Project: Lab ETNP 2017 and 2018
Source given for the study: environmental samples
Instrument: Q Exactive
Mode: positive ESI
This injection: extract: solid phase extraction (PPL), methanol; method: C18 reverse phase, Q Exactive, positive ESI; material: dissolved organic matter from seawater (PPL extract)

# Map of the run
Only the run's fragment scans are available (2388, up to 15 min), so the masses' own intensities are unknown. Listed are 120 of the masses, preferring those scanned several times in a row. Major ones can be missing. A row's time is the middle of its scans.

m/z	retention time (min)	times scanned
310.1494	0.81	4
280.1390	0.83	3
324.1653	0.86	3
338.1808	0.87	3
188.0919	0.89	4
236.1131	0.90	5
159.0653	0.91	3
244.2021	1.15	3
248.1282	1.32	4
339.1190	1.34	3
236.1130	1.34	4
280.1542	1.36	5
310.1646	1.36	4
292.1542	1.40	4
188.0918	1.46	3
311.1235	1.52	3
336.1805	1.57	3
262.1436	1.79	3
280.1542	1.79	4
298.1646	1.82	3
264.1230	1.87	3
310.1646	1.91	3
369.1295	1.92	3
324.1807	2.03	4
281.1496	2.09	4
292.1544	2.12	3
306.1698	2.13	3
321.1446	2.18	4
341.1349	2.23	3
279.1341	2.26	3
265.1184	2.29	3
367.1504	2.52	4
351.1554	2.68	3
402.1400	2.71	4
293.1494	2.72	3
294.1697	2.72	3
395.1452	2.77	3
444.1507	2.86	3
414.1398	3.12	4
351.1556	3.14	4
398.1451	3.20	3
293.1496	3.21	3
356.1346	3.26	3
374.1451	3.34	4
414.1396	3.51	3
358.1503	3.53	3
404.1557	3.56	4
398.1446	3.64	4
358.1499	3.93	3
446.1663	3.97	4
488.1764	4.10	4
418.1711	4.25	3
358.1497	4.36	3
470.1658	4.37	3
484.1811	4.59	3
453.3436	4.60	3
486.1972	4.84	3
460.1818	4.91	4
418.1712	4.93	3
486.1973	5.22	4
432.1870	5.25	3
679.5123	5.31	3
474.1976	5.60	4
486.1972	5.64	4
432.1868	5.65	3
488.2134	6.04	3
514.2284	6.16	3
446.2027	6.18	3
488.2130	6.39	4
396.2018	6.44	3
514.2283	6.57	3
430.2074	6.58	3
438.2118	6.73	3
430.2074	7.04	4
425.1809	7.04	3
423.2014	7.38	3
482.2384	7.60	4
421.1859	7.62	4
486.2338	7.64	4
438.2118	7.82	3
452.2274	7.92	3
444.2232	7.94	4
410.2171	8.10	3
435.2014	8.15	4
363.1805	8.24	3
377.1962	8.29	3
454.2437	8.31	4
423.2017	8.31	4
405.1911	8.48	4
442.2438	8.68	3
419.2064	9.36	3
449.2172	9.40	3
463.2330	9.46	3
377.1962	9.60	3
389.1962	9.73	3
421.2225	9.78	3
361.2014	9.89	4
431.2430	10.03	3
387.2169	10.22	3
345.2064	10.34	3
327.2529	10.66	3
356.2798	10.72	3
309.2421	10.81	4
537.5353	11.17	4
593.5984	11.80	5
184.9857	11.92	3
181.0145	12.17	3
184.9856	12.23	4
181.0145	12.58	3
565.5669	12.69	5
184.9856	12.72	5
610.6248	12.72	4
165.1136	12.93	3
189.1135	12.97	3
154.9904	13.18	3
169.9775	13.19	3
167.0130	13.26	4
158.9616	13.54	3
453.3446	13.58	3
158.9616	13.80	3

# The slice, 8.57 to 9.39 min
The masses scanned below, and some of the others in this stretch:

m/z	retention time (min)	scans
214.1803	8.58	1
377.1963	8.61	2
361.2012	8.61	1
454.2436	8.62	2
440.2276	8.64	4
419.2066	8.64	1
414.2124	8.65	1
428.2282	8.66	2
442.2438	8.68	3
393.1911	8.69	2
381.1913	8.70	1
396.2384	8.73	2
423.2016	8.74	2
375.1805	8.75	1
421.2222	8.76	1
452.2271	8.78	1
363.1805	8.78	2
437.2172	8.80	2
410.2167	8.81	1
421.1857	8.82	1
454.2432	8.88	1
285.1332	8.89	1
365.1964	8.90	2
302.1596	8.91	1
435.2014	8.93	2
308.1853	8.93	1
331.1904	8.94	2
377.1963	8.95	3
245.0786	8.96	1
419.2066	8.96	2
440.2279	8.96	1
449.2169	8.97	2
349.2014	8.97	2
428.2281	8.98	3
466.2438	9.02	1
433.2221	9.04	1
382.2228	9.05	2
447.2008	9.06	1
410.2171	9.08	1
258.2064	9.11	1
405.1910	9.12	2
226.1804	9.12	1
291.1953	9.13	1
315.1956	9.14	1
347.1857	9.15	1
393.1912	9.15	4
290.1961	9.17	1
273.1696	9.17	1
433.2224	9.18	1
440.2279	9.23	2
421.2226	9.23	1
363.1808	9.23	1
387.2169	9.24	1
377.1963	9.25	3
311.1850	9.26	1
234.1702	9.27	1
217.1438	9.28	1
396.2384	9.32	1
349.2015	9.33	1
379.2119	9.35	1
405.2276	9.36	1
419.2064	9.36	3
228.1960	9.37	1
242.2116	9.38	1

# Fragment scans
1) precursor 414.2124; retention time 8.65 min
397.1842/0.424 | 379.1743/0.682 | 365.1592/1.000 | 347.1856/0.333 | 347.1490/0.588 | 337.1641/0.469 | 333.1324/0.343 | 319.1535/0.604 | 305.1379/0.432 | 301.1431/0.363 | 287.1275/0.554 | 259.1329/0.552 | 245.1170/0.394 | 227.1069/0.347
Likely formula C20H28O8 ([M+NH4]+, ion C20H32NO8+). (p = 0.97).
Peak formulas, by exact mass: 397.1842 C20H29O8+ loss of NH3; 379.1743 C20H27O7+ loss of H2O + NH3; 365.1592 C19H25O7+; 347.1490 C19H23O6+; 337.1641 C18H25O6+ loss of C2H7NO2; 333.1324 C18H21O6+; 319.1535 C18H23O5+; 305.1379 C17H21O5+; 301.1431 C18H21O4+; 287.1275 C17H19O4+; 227.1069 C15H15O2+

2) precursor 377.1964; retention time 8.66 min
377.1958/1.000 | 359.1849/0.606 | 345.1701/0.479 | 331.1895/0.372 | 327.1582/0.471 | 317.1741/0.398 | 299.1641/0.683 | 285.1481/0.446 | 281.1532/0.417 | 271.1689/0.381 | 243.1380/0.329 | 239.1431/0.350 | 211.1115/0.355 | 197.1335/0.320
The ion is C21H29O6+. (p = 1.00).
Peak formulas, by exact mass: 377.1958 C21H29O6+ precursor; 359.1849 C21H27O5+ loss of H2O; 345.1701 C20H25O5+ loss of CH4O; 331.1895 C20H27O4+ loss of CH2O2; 327.1582 C20H23O4+; 317.1741 C19H25O4+ loss of C2H4O2; 299.1641 C19H23O3+ loss of C2H6O3; 285.1481 C18H21O3+ loss of C3H8O3; 281.1532 C19H21O2+; 271.1689 C18H23O2+ loss of C3H6O4; 243.1380 C16H19O2+ loss of C5H10O4; 239.1431 C17H19O+ loss of C4H10O5; 211.1115 C15H15O+ loss of C6H14O5

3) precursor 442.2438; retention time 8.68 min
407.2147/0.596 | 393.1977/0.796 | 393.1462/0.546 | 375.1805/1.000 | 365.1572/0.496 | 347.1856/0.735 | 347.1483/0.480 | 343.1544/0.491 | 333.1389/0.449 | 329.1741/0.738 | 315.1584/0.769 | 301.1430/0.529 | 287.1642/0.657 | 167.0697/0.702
Likely formula C22H32O8 ([M+NH4]+, ion C22H36NO8+). (p = 0.95).
Peak formulas, by exact mass: 375.1805 C21H27O6+; 347.1856 C20H27O5+; 347.1483 C19H23O6+; 343.1544 C20H23O5+; 329.1741 C20H25O4+; 315.1584 C19H23O4+; 167.0697 C9H11O3+

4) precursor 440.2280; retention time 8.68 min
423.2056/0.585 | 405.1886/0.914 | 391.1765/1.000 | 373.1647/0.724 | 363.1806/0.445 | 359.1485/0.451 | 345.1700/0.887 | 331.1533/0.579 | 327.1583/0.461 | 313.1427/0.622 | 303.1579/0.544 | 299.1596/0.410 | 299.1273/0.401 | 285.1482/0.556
Likely formula C22H30O8 ([M+NH4]+, ion C22H34NO8+). (p = 0.95).
Peak formulas, by exact mass: 391.1765 C21H27O7+; 373.1647 C21H25O6+; 363.1806 C20H27O6+ loss of C2H7NO2; 359.1485 C20H23O6+; 345.1700 C20H25O5+; 331.1533 C19H23O5+; 327.1583 C20H23O4+; 313.1427 C19H21O4+; 303.1579 C18H23O4+ loss of C4H11NO4

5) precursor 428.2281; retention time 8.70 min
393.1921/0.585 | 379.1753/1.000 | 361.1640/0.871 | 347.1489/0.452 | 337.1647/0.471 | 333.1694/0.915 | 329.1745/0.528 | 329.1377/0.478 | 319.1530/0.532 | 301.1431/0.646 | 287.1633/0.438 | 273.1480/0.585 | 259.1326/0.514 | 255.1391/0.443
Likely formula C21H30O8 ([M+NH4]+, ion C21H34NO8+). (p = 0.96).
Peak formulas, by exact mass: 393.1921 C21H29O7+ loss of H2O + NH3; 379.1753 C20H27O7+; 361.1640 C20H25O6+; 347.1489 C19H23O6+; 337.1647 C18H25O6+ loss of C3H9NO2; 333.1694 C19H25O5+; 329.1745 C20H25O4+; 329.1377 C19H21O5+; 319.1530 C18H23O5+; 301.1431 C18H21O4+; 287.1633 C18H23O3+

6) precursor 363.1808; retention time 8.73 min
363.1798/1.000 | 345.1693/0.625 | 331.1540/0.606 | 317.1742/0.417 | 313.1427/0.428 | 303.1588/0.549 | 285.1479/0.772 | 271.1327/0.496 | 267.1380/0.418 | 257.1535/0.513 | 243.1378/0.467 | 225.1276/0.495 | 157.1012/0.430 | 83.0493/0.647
The ion is C20H27O6+. (p = 1.00).
Peak formulas, by exact mass: 363.1798 C20H27O6+ precursor; 345.1693 C20H25O5+ loss of H2O; 331.1540 C19H23O5+ loss of CH4O; 317.1742 C19H25O4+ loss of CH2O2; 313.1427 C19H21O4+; 303.1588 C18H23O4+ loss of C2H4O2; 285.1479 C18H21O3+ loss of C2H6O3; 271.1327 C17H19O3+ loss of C3H8O3; 267.1380 C18H19O2+; 257.1535 C17H21O2+ loss of C3H6O4; 243.1378 C16H19O2+ loss of C4H8O4; 225.1276 C16H17O+ loss of C4H10O5; 157.1012 C12H13+; 83.0493 C5H7O+

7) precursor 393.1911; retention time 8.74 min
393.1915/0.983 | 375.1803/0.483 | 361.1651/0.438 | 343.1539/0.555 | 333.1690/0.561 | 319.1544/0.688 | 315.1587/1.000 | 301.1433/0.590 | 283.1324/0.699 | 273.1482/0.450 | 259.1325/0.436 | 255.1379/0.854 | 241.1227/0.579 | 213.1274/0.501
The ion is C21H29O7+. (p = 1.00).
Peak formulas, by exact mass: 393.1915 C21H29O7+ precursor; 375.1803 C21H27O6+ loss of H2O; 361.1651 C20H25O6+ loss of CH4O; 343.1539 C20H23O5+; 333.1690 C19H25O5+ loss of C2H4O2; 319.1544 C18H23O5+ loss of C3H6O2; 315.1587 C19H23O4+ loss of C2H6O3; 301.1433 C18H21O4+ loss of C3H8O3; 283.1324 C18H19O3+; 273.1482 C17H21O3+ loss of C4H8O4; 259.1325 C16H19O3+ loss of C5H10O4; 255.1379 C17H19O2+ loss of C4H10O5; 241.1227 C16H17O2+ loss of C5H12O5; 213.1274 C15H17O+ loss of C6H12O6

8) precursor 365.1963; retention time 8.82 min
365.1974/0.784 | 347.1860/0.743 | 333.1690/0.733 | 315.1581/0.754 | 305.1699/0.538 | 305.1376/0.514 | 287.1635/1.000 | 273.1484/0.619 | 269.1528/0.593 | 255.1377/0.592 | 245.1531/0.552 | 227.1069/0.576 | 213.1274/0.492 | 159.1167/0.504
The ion is C20H29O6+. (p = 1.00).
Peak formulas, by exact mass: 365.1974 C20H29O6+ precursor; 347.1860 C20H27O5+ loss of H2O; 333.1690 C19H25O5+ loss of CH4O; 315.1581 C19H23O4+; 305.1376 C17H21O5+ loss of C3H8O; 287.1635 C18H23O3+ loss of C2H6O3; 273.1484 C17H21O3+ loss of C3H8O3; 269.1528 C18H21O2+; 255.1377 C17H19O2+; 245.1531 C16H21O2+ loss of C4H8O4; 213.1274 C15H17O+ loss of C5H12O5; 159.1167 C12H15+

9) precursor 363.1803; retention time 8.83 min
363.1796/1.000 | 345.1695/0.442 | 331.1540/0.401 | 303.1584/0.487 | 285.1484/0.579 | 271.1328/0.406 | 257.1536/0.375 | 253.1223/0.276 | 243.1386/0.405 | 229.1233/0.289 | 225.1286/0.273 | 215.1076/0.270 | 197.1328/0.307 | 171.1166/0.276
The ion is C20H27O6+. (p = 1.00).
Peak formulas, by exact mass: 363.1796 C20H27O6+ precursor; 345.1695 C20H25O5+ loss of H2O; 331.1540 C19H23O5+ loss of CH4O; 303.1584 C18H23O4+ loss of C2H4O2; 285.1484 C18H21O3+ loss of C2H6O3; 271.1328 C17H19O3+ loss of C3H8O3; 257.1536 C17H21O2+ loss of C3H6O4; 253.1223 C17H17O2+; 243.1386 C16H19O2+ loss of C4H8O4; 229.1233 C15H17O2+ loss of C5H10O4; 215.1076 C14H15O2+ loss of C6H12O4; 197.1328 C15H17+ loss of C5H10O6; 171.1166 C13H15+ loss of C7H12O6

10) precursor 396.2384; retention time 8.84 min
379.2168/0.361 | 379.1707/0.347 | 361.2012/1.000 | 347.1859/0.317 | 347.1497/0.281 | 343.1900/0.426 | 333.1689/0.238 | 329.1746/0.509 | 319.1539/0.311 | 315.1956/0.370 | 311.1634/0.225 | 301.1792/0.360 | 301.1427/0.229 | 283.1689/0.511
Likely formula C21H30O6 ([M+NH4]+, ion C21H34NO6+). (p = 0.97).
Peak formulas, by exact mass: 361.2012 C21H29O5+ loss of H2O + NH3; 347.1859 C20H27O5+; 343.1900 C21H27O4+ loss of 2 H2O + NH3; 333.1689 C19H25O5+; 329.1746 C20H25O4+; 319.1539 C18H23O5+; 315.1956 C20H27O3+; 311.1634 C20H23O3+; 301.1792 C19H25O3+; 301.1427 C18H21O4+; 283.1689 C19H23O2+

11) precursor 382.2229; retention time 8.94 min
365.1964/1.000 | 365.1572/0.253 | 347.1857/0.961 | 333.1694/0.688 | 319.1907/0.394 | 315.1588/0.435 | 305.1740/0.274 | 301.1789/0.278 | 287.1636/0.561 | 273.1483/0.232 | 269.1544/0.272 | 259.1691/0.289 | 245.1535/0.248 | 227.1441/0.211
Likely formula C20H28O6 ([M+NH4]+, ion C20H32NO6+). (p = 0.97).
Peak formulas, by exact mass: 365.1964 C20H29O6+ loss of NH3; 347.1857 C20H27O5+ loss of H2O + NH3; 333.1694 C19H25O5+; 319.1907 C19H27O4+ loss of CH5NO2; 315.1588 C19H23O4+; 305.1740 C18H25O4+ loss of C2H7NO2; 301.1789 C19H25O3+; 287.1636 C18H23O3+; 273.1483 C17H21O3+; 269.1544 C18H21O2+; 259.1691 C17H23O2+ loss of C3H9NO4; 245.1535 C16H21O2+ loss of C4H11NO4

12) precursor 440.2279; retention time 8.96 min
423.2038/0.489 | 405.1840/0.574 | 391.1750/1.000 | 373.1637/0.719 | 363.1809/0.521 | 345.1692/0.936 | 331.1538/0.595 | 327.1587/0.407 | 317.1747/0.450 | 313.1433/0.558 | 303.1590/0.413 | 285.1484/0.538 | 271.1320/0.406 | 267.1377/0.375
Likely formula C22H30O8 ([M+NH4]+, ion C22H34NO8+). (p = 0.95).
Peak formulas, by exact mass: 391.1750 C21H27O7+; 373.1637 C21H25O6+; 363.1809 C20H27O6+ loss of C2H7NO2; 345.1692 C20H25O5+; 331.1538 C19H23O5+; 327.1587 C20H23O4+; 317.1747 C19H25O4+ loss of C3H9NO4; 313.1433 C19H21O4+; 303.1590 C18H23O4+ loss of C4H11NO4

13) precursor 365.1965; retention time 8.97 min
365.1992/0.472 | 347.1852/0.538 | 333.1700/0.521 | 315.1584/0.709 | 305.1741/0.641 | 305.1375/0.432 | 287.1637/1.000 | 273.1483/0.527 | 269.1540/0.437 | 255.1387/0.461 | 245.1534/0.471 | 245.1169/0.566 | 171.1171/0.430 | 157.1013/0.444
The ion is C20H29O6+. (p = 1.00).
Peak formulas, by exact mass: 365.1992 C20H29O6+ precursor; 347.1852 C20H27O5+ loss of H2O; 333.1700 C19H25O5+ loss of CH4O; 315.1584 C19H23O4+; 305.1741 C18H25O4+ loss of C2H4O2; 305.1375 C17H21O5+ loss of C3H8O; 287.1637 C18H23O3+ loss of C2H6O3; 273.1483 C17H21O3+ loss of C3H8O3; 269.1540 C18H21O2+; 255.1387 C17H19O2+; 245.1534 C16H21O2+ loss of C4H8O4; 245.1169 C15H17O3+ loss of C5H12O3; 171.1171 C13H15+ loss of C7H14O6; 157.1013 C12H13+

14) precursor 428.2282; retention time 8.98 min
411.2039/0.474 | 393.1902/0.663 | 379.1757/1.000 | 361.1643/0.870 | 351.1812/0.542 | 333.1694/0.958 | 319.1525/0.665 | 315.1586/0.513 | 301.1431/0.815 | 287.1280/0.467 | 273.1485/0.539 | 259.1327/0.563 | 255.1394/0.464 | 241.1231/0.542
Likely formula C21H30O8 ([M+NH4]+, ion C21H34NO8+). (p = 0.96).
Peak formulas, by exact mass: 393.1902 C21H29O7+ loss of H2O + NH3; 379.1757 C20H27O7+; 361.1643 C20H25O6+; 351.1812 C19H27O6+ loss of C2H7NO2; 333.1694 C19H25O5+; 315.1586 C19H23O4+; 301.1431 C18H21O4+

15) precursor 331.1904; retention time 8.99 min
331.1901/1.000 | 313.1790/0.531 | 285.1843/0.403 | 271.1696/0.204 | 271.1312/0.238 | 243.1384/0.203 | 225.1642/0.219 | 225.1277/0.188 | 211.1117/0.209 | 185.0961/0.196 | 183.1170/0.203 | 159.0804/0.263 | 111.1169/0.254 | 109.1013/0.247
The ion is C20H27O4+. (p = 1.00).
Peak formulas, by exact mass: 331.1901 C20H27O4+ precursor; 313.1790 C20H25O3+ loss of H2O; 285.1843 C19H25O2+ loss of CH2O2; 271.1696 C18H23O2+ loss of C2H4O2; 243.1384 C16H19O2+ loss of C4H8O2; 225.1642 C17H21+ loss of C3H6O4; 225.1277 C16H17O+ loss of C4H10O3; 211.1117 C15H15O+ loss of C5H12O3; 185.0961 C13H13O+ loss of C7H14O3; 183.1170 C14H15+ loss of C6H12O4; 159.0804 C11H11O+ loss of C9H16O3; 111.1169 C8H15+; 109.1013 C8H13+

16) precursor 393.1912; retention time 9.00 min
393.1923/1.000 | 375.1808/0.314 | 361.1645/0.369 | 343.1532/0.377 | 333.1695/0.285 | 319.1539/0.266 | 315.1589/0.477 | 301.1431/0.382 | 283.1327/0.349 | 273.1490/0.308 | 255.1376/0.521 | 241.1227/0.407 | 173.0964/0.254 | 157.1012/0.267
The ion is C21H29O7+. (p = 1.00).
Peak formulas, by exact mass: 393.1923 C21H29O7+ precursor; 375.1808 C21H27O6+ loss of H2O; 361.1645 C20H25O6+ loss of CH4O; 343.1532 C20H23O5+; 333.1695 C19H25O5+ loss of C2H4O2; 319.1539 C18H23O5+ loss of C3H6O2; 315.1589 C19H23O4+ loss of C2H6O3; 301.1431 C18H21O4+ loss of C3H8O3; 283.1327 C18H19O3+; 273.1490 C17H21O3+ loss of C4H8O4; 255.1376 C17H19O2+ loss of C4H10O5; 241.1227 C16H17O2+ loss of C5H12O5; 173.0964 C12H13O+; 157.1012 C12H13+

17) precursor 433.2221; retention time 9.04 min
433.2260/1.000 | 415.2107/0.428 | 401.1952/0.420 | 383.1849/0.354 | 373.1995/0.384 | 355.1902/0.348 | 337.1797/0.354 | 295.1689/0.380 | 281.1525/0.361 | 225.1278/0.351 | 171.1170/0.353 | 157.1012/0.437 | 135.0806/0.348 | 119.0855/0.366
The ion is C24H33O7+. (p = 0.99).
Structure candidates, most likely first: 0.08 Eplerenone hydroxy acid, COC(=O)C1CC2=CC(=O)CCC2(C)C23OC2CC2(C)C(CCC2(O)CCC(=O)O)C13 as [M+H]+; 0.05 Nigakilactone E, COC1=CC(C)C2CC3OC(=O)CC4C(C)(O)C(OC)C(OC(C)=O)C(C2(C)C1=O)C34C as [M+H-H2O]+; 0.87 none of these
Peak formulas, by exact mass: 433.2260 C24H33O7+ precursor; 415.2107 C24H31O6+ loss of H2O; 401.1952 C23H29O6+ loss of CH4O; 383.1849 C23H27O5+; 373.1995 C22H29O5+ loss of C2H4O2; 355.1902 C22H27O4+ loss of C2H6O3; 337.1797 C22H25O3+; 295.1689 C20H23O2+ loss of C4H10O5; 281.1525 C19H21O2+ loss of C5H12O5; 225.1278 C16H17O+; 171.1170 C13H15+; 157.1012 C12H13+; 135.0806 C9H11O+; 119.0855 C9H11+

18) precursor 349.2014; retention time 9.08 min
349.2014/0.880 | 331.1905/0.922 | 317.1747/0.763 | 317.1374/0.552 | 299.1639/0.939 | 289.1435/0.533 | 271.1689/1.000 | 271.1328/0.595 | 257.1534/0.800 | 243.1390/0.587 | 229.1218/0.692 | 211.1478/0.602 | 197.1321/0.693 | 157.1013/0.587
The ion is C20H29O5+. (p = 1.00).
Peak formulas, by exact mass: 349.2014 C20H29O5+ precursor; 331.1905 C20H27O4+ loss of H2O; 317.1747 C19H25O4+ loss of CH4O; 299.1639 C19H23O3+; 289.1435 C17H21O4+ loss of C3H8O; 271.1689 C18H23O2+ loss of C2H6O3; 271.1328 C17H19O3+; 257.1534 C17H21O2+ loss of C3H8O3; 229.1218 C15H17O2+ loss of C5H12O3; 211.1478 C16H19+ loss of C4H10O5; 197.1321 C15H17+ loss of C5H12O5; 157.1013 C12H13+ loss of C8H16O5

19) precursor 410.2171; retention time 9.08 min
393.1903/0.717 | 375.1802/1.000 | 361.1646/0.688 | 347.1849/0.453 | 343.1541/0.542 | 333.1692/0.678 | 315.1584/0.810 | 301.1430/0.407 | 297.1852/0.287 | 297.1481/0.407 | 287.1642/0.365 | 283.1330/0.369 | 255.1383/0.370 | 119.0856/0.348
Likely formula C21H28O7 ([M+NH4]+, ion C21H32NO7+). (p = 0.96).
Peak formulas, by exact mass: 393.1903 C21H29O7+ loss of NH3; 375.1802 C21H27O6+ loss of H2O + NH3; 361.1646 C20H25O6+; 347.1849 C20H27O5+ loss of CH5NO2; 343.1541 C20H23O5+; 333.1692 C19H25O5+ loss of C2H7NO2; 315.1584 C19H23O4+; 301.1430 C18H21O4+; 297.1852 C20H25O2+; 297.1481 C19H21O3+; 287.1642 C18H23O3+ loss of C3H9NO4; 283.1330 C18H19O3+; 119.0856 C9H11+

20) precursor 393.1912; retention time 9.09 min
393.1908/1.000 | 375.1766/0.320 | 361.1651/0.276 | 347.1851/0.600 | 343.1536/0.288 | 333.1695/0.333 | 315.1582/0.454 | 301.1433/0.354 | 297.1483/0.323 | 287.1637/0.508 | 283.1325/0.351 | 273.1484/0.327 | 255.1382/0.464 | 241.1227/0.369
The ion is C21H29O7+. (p = 1.00).
Peak formulas, by exact mass: 393.1908 C21H29O7+ precursor; 361.1651 C20H25O6+ loss of CH4O; 347.1851 C20H27O5+ loss of CH2O2; 343.1536 C20H23O5+; 333.1695 C19H25O5+ loss of C2H4O2; 315.1582 C19H23O4+ loss of C2H6O3; 301.1433 C18H21O4+ loss of C3H8O3; 297.1483 C19H21O3+; 287.1637 C18H23O3+ loss of C3H6O4; 283.1325 C18H19O3+; 273.1484 C17H21O3+ loss of C4H8O4; 255.1382 C17H19O2+ loss of C4H10O5; 241.1227 C16H17O2+ loss of C5H12O5

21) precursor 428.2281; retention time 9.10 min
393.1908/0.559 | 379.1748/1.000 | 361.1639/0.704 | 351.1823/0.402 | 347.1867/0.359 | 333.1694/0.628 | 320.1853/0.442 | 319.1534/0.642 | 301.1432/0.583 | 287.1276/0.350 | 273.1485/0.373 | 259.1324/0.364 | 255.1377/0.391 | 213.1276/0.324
The ion is C21H34NO8+. (p = 1.00).
Peak formulas, by exact mass: 393.1908 C21H29O7+ loss of H2O + NH3; 379.1748 C20H27O7+; 361.1639 C20H25O6+; 347.1867 C20H27O5+; 333.1694 C19H25O5+; 320.1853 C18H26NO4+ loss of C3H8O4; 319.1534 C18H23O5+; 301.1432 C18H21O4+; 213.1276 C15H17O+

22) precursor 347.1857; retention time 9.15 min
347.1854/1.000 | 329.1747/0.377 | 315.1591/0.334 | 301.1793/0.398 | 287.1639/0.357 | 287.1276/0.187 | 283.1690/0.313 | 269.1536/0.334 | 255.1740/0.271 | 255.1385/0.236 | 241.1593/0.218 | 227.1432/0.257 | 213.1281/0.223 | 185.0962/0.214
The ion is C20H27O5+. (p = 1.00).
Peak formulas, by exact mass: 347.1854 C20H27O5+ precursor; 329.1747 C20H25O4+ loss of H2O; 315.1591 C19H23O4+ loss of CH4O; 301.1793 C19H25O3+ loss of CH2O2; 287.1639 C18H23O3+ loss of C2H4O2; 287.1276 C17H19O4+ loss of C3H8O; 283.1690 C19H23O2+ loss of CH2O2 + H2O; 269.1536 C18H21O2+ loss of C2H6O3; 255.1740 C18H23O+ loss of C2H4O4; 255.1385 C17H19O2+ loss of C3H8O3; 241.1593 C17H21O+ loss of C3H6O4; 227.1432 C16H19O+ loss of C4H8O4; 213.1281 C15H17O+ loss of C5H10O4; 185.0962 C13H13O+ loss of C7H14O4

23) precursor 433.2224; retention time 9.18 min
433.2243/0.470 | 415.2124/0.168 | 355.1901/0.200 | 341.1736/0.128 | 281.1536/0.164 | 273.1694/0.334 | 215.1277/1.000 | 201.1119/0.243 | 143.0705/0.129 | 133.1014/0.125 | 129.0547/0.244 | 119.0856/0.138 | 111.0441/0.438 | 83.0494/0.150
The ion is C24H33O7+. (p = 1.00).
Peak formulas, by exact mass: 433.2243 C24H33O7+ precursor; 415.2124 C24H31O6+ loss of H2O; 355.1901 C22H27O4+ loss of C2H6O3; 341.1736 C21H25O4+ loss of C3H8O3; 281.1536 C19H21O2+ loss of C5H12O5; 273.1694 C14H25O5+ loss of C10H8O2; 215.1277 C11H19O4+; 201.1119 C10H17O4+; 143.0705 C7H11O3+; 133.1014 C10H13+; 129.0547 C6H9O3+; 119.0856 C9H11+; 111.0441 C6H7O2+; 83.0494 C5H7O+

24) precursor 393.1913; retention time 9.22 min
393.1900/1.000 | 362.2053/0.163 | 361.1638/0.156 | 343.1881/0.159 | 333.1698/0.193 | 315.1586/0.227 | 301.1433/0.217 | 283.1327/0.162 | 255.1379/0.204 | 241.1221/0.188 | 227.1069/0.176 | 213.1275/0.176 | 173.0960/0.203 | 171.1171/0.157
The ion is C21H29O7+. (p = 0.91).
Peak formulas, by exact mass: 393.1900 C21H29O7+ precursor; 361.1638 C20H25O6+ loss of CH4O; 333.1698 C19H25O5+ loss of C2H4O2; 315.1586 C19H23O4+ loss of C2H6O3; 301.1433 C18H21O4+ loss of C3H8O3; 283.1327 C18H19O3+; 255.1379 C17H19O2+ loss of C4H10O5; 241.1221 C16H17O2+ loss of C5H12O5; 227.1069 C15H15O2+ loss of C6H14O5; 213.1275 C15H17O+ loss of C6H12O6; 173.0960 C12H13O+; 171.1171 C13H15+

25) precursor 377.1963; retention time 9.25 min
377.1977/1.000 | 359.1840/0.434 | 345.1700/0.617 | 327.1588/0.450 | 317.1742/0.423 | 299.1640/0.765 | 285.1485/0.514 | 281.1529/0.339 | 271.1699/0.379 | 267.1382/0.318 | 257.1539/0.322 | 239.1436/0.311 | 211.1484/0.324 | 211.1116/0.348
The ion is C21H29O6+. (p = 1.00).
Peak formulas, by exact mass: 377.1977 C21H29O6+ precursor; 359.1840 C21H27O5+ loss of H2O; 345.1700 C20H25O5+ loss of CH4O; 327.1588 C20H23O4+; 317.1742 C19H25O4+ loss of C2H4O2; 299.1640 C19H23O3+ loss of C2H6O3; 285.1485 C18H21O3+ loss of C3H8O3; 281.1529 C19H21O2+; 271.1699 C18H23O2+ loss of C3H6O4; 267.1382 C18H19O2+; 257.1539 C17H21O2+ loss of C4H8O4; 239.1436 C17H19O+ loss of C4H10O5; 211.1484 C16H19+ loss of C5H10O6; 211.1116 C15H15O+ loss of C6H14O5

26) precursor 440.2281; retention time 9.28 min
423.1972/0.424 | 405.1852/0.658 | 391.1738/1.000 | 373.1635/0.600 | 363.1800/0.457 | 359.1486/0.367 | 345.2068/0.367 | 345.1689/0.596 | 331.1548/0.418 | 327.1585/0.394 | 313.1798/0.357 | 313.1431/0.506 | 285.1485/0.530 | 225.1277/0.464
Likely formula C22H30O8 ([M+NH4]+, ion C22H34NO8+). (p = 0.97).
Peak formulas, by exact mass: 391.1738 C21H27O7+; 373.1635 C21H25O6+; 363.1800 C20H27O6+ loss of C2H7NO2; 359.1486 C20H23O6+; 345.2068 C21H29O4+ loss of CH5NO4; 345.1689 C20H25O5+; 331.1548 C19H23O5+; 327.1585 C20H23O4+; 313.1798 C20H25O3+; 313.1431 C19H21O4+; 225.1277 C16H17O+

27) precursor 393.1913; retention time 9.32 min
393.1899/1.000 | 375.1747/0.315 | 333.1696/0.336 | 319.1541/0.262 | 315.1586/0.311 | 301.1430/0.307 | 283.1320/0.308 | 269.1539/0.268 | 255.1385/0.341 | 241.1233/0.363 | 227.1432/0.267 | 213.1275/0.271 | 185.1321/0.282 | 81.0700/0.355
The ion is C21H29O7+. (p = 1.00).
Peak formulas, by exact mass: 393.1899 C21H29O7+ precursor; 333.1696 C19H25O5+ loss of C2H4O2; 319.1541 C18H23O5+ loss of C3H6O2; 315.1586 C19H23O4+ loss of C2H6O3; 301.1430 C18H21O4+ loss of C3H8O3; 283.1320 C18H19O3+; 269.1539 C18H21O2+ loss of C3H8O5; 255.1385 C17H19O2+ loss of C4H10O5; 241.1233 C16H17O2+ loss of C5H12O5; 227.1432 C16H19O+ loss of C5H10O6; 213.1275 C15H17O+ loss of C6H12O6; 185.1321 C14H17+; 81.0700 C6H9+

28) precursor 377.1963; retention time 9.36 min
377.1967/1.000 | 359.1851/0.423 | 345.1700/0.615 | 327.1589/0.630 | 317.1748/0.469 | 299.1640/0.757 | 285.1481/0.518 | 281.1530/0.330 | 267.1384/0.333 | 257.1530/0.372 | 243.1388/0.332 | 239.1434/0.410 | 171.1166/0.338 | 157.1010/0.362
Likely formula C21H28O6 ([M+H]+, ion C21H29O6+). (p = 0.87).
Peak formulas, by exact mass: 377.1967 C21H29O6+ precursor; 359.1851 C21H27O5+ loss of H2O; 345.1700 C20H25O5+ loss of CH4O; 327.1589 C20H23O4+; 317.1748 C19H25O4+ loss of C2H4O2; 299.1640 C19H23O3+ loss of C2H6O3; 285.1481 C18H21O3+ loss of C3H8O3; 281.1530 C19H21O2+; 267.1384 C18H19O2+; 257.1530 C17H21O2+ loss of C4H8O4; 243.1388 C16H19O2+ loss of C5H10O4; 239.1434 C17H19O+ loss of C4H10O5; 171.1166 C13H15+; 157.1010 C12H13+

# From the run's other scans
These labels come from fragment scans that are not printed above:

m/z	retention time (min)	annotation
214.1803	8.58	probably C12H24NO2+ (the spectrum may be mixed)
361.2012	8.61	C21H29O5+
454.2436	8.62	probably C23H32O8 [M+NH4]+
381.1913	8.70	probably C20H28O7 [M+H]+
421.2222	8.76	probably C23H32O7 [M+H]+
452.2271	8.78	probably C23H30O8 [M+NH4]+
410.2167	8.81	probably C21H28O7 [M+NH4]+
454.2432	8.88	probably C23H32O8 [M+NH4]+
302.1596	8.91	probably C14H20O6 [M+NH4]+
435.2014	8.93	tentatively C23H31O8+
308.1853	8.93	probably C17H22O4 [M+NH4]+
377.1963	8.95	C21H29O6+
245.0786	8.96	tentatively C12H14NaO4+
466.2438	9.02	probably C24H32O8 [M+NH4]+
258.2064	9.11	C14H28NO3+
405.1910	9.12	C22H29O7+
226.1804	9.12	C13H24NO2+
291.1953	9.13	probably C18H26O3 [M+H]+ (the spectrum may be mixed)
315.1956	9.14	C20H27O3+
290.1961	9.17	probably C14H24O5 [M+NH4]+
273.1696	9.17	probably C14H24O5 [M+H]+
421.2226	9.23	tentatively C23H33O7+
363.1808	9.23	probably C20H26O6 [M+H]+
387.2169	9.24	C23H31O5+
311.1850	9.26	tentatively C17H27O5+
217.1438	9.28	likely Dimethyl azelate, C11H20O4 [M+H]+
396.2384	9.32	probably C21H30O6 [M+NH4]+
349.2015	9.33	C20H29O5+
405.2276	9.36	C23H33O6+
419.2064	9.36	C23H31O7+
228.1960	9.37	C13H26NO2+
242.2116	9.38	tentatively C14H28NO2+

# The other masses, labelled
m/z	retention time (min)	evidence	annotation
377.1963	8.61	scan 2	C21H29O6+
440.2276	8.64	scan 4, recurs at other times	probably C22H30O8 [M+NH4]+ (perhaps background, or a peak's tail)
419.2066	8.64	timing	probably [M+H-H2O]+ of the molecule that gives 454.2436 (C23H32O8)
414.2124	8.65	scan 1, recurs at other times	probably C20H28O8 [M+NH4]+ (perhaps background, or a peak's tail)
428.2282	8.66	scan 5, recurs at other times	probably C21H30O8 [M+NH4]+ (perhaps background, or a peak's tail)
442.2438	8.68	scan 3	probably C22H32O8 [M+NH4]+
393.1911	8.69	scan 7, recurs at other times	C21H29O7+ (perhaps background, or a peak's tail)
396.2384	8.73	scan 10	probably C21H30O6 [M+NH4]+
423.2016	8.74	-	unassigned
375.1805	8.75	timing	probably [M+H-H2O]+ of the molecule that gives 410.2167 (C21H28O7)
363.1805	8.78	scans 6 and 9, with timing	probably [M+H-H2O]+ of the molecule that gives 381.1913 (C20H28O7)
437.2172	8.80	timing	probably [M+H]+ of the molecule that gives 454.2432 (C23H32O8)
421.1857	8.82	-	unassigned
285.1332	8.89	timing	probably [M+H]+ of the molecule that gives 302.1596 (C14H20O6)
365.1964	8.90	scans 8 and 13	C20H29O6+
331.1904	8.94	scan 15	C20H27O4+
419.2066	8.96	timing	probably [M+H-H2O]+ of the molecule that gives 454.2432 (C23H32O8)
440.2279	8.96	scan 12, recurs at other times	probably C22H30O8 [M+NH4]+ (perhaps background, or a peak's tail)
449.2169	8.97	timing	probably [M+H]+ of the molecule that gives 466.2438 (C24H32O8)
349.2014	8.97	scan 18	C20H29O5+
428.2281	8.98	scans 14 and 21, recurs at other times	probably C21H30O8 [M+NH4]+ (perhaps background, or a peak's tail)
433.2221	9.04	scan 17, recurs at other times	C24H33O7+ (perhaps background, or a peak's tail)
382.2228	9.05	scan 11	probably C20H28O6 [M+NH4]+
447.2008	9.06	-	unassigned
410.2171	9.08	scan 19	probably C21H28O7 [M+NH4]+
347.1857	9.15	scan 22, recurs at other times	C20H27O5+ (perhaps background, or a peak's tail)
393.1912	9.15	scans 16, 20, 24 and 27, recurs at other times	C21H29O7+ (perhaps background, or a peak's tail)
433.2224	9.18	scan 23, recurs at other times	C24H33O7+ (perhaps background, or a peak's tail)
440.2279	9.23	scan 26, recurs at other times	probably C22H30O8 [M+NH4]+ (perhaps background, or a peak's tail)
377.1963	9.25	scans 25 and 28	probably C21H28O6 [M+H]+
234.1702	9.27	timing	probably [M+NH4]+ of the molecule that gives 217.1438 (likely Dimethyl azelate)
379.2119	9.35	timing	probably [M+H]+ of the molecule that gives 396.2384 (C21H30O6)

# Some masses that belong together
- At 8.62 min, 2 masses probably come from one molecule, C23H32O8: 454.2436 [M+NH4]+ and 419.2066 [M+H-H2O]+.
- At 8.70 min, 2 masses probably come from one molecule, C20H28O7: 381.1913 [M+H]+ and 363.1805 [M+H-H2O]+.
- At 8.81 min, 2 masses probably come from one molecule, C21H28O7: 410.2167 [M+NH4]+ and 375.1805 [M+H-H2O]+.
- At 8.88 min, 3 masses probably come from one molecule, C23H32O8: 454.2432 [M+NH4]+, 437.2172 [M+H]+ and 419.2066 [M+H-H2O]+.
- At 8.91 min, 2 masses probably come from one molecule, C14H20O6: 302.1596 [M+NH4]+ and 285.1332 [M+H]+.
- At 9.02 min, 2 masses probably come from one molecule, C24H32O8: 466.2438 [M+NH4]+ and 449.2169 [M+H]+.
- At 9.28 min, 2 masses probably come from one molecule, likely Dimethyl azelate (C11H20O4): 217.1438 [M+H]+ and 234.1702 [M+NH4]+.
- At 9.32 min, 2 masses probably come from one molecule, C21H30O6: 396.2384 [M+NH4]+ and 379.2119 [M+H]+.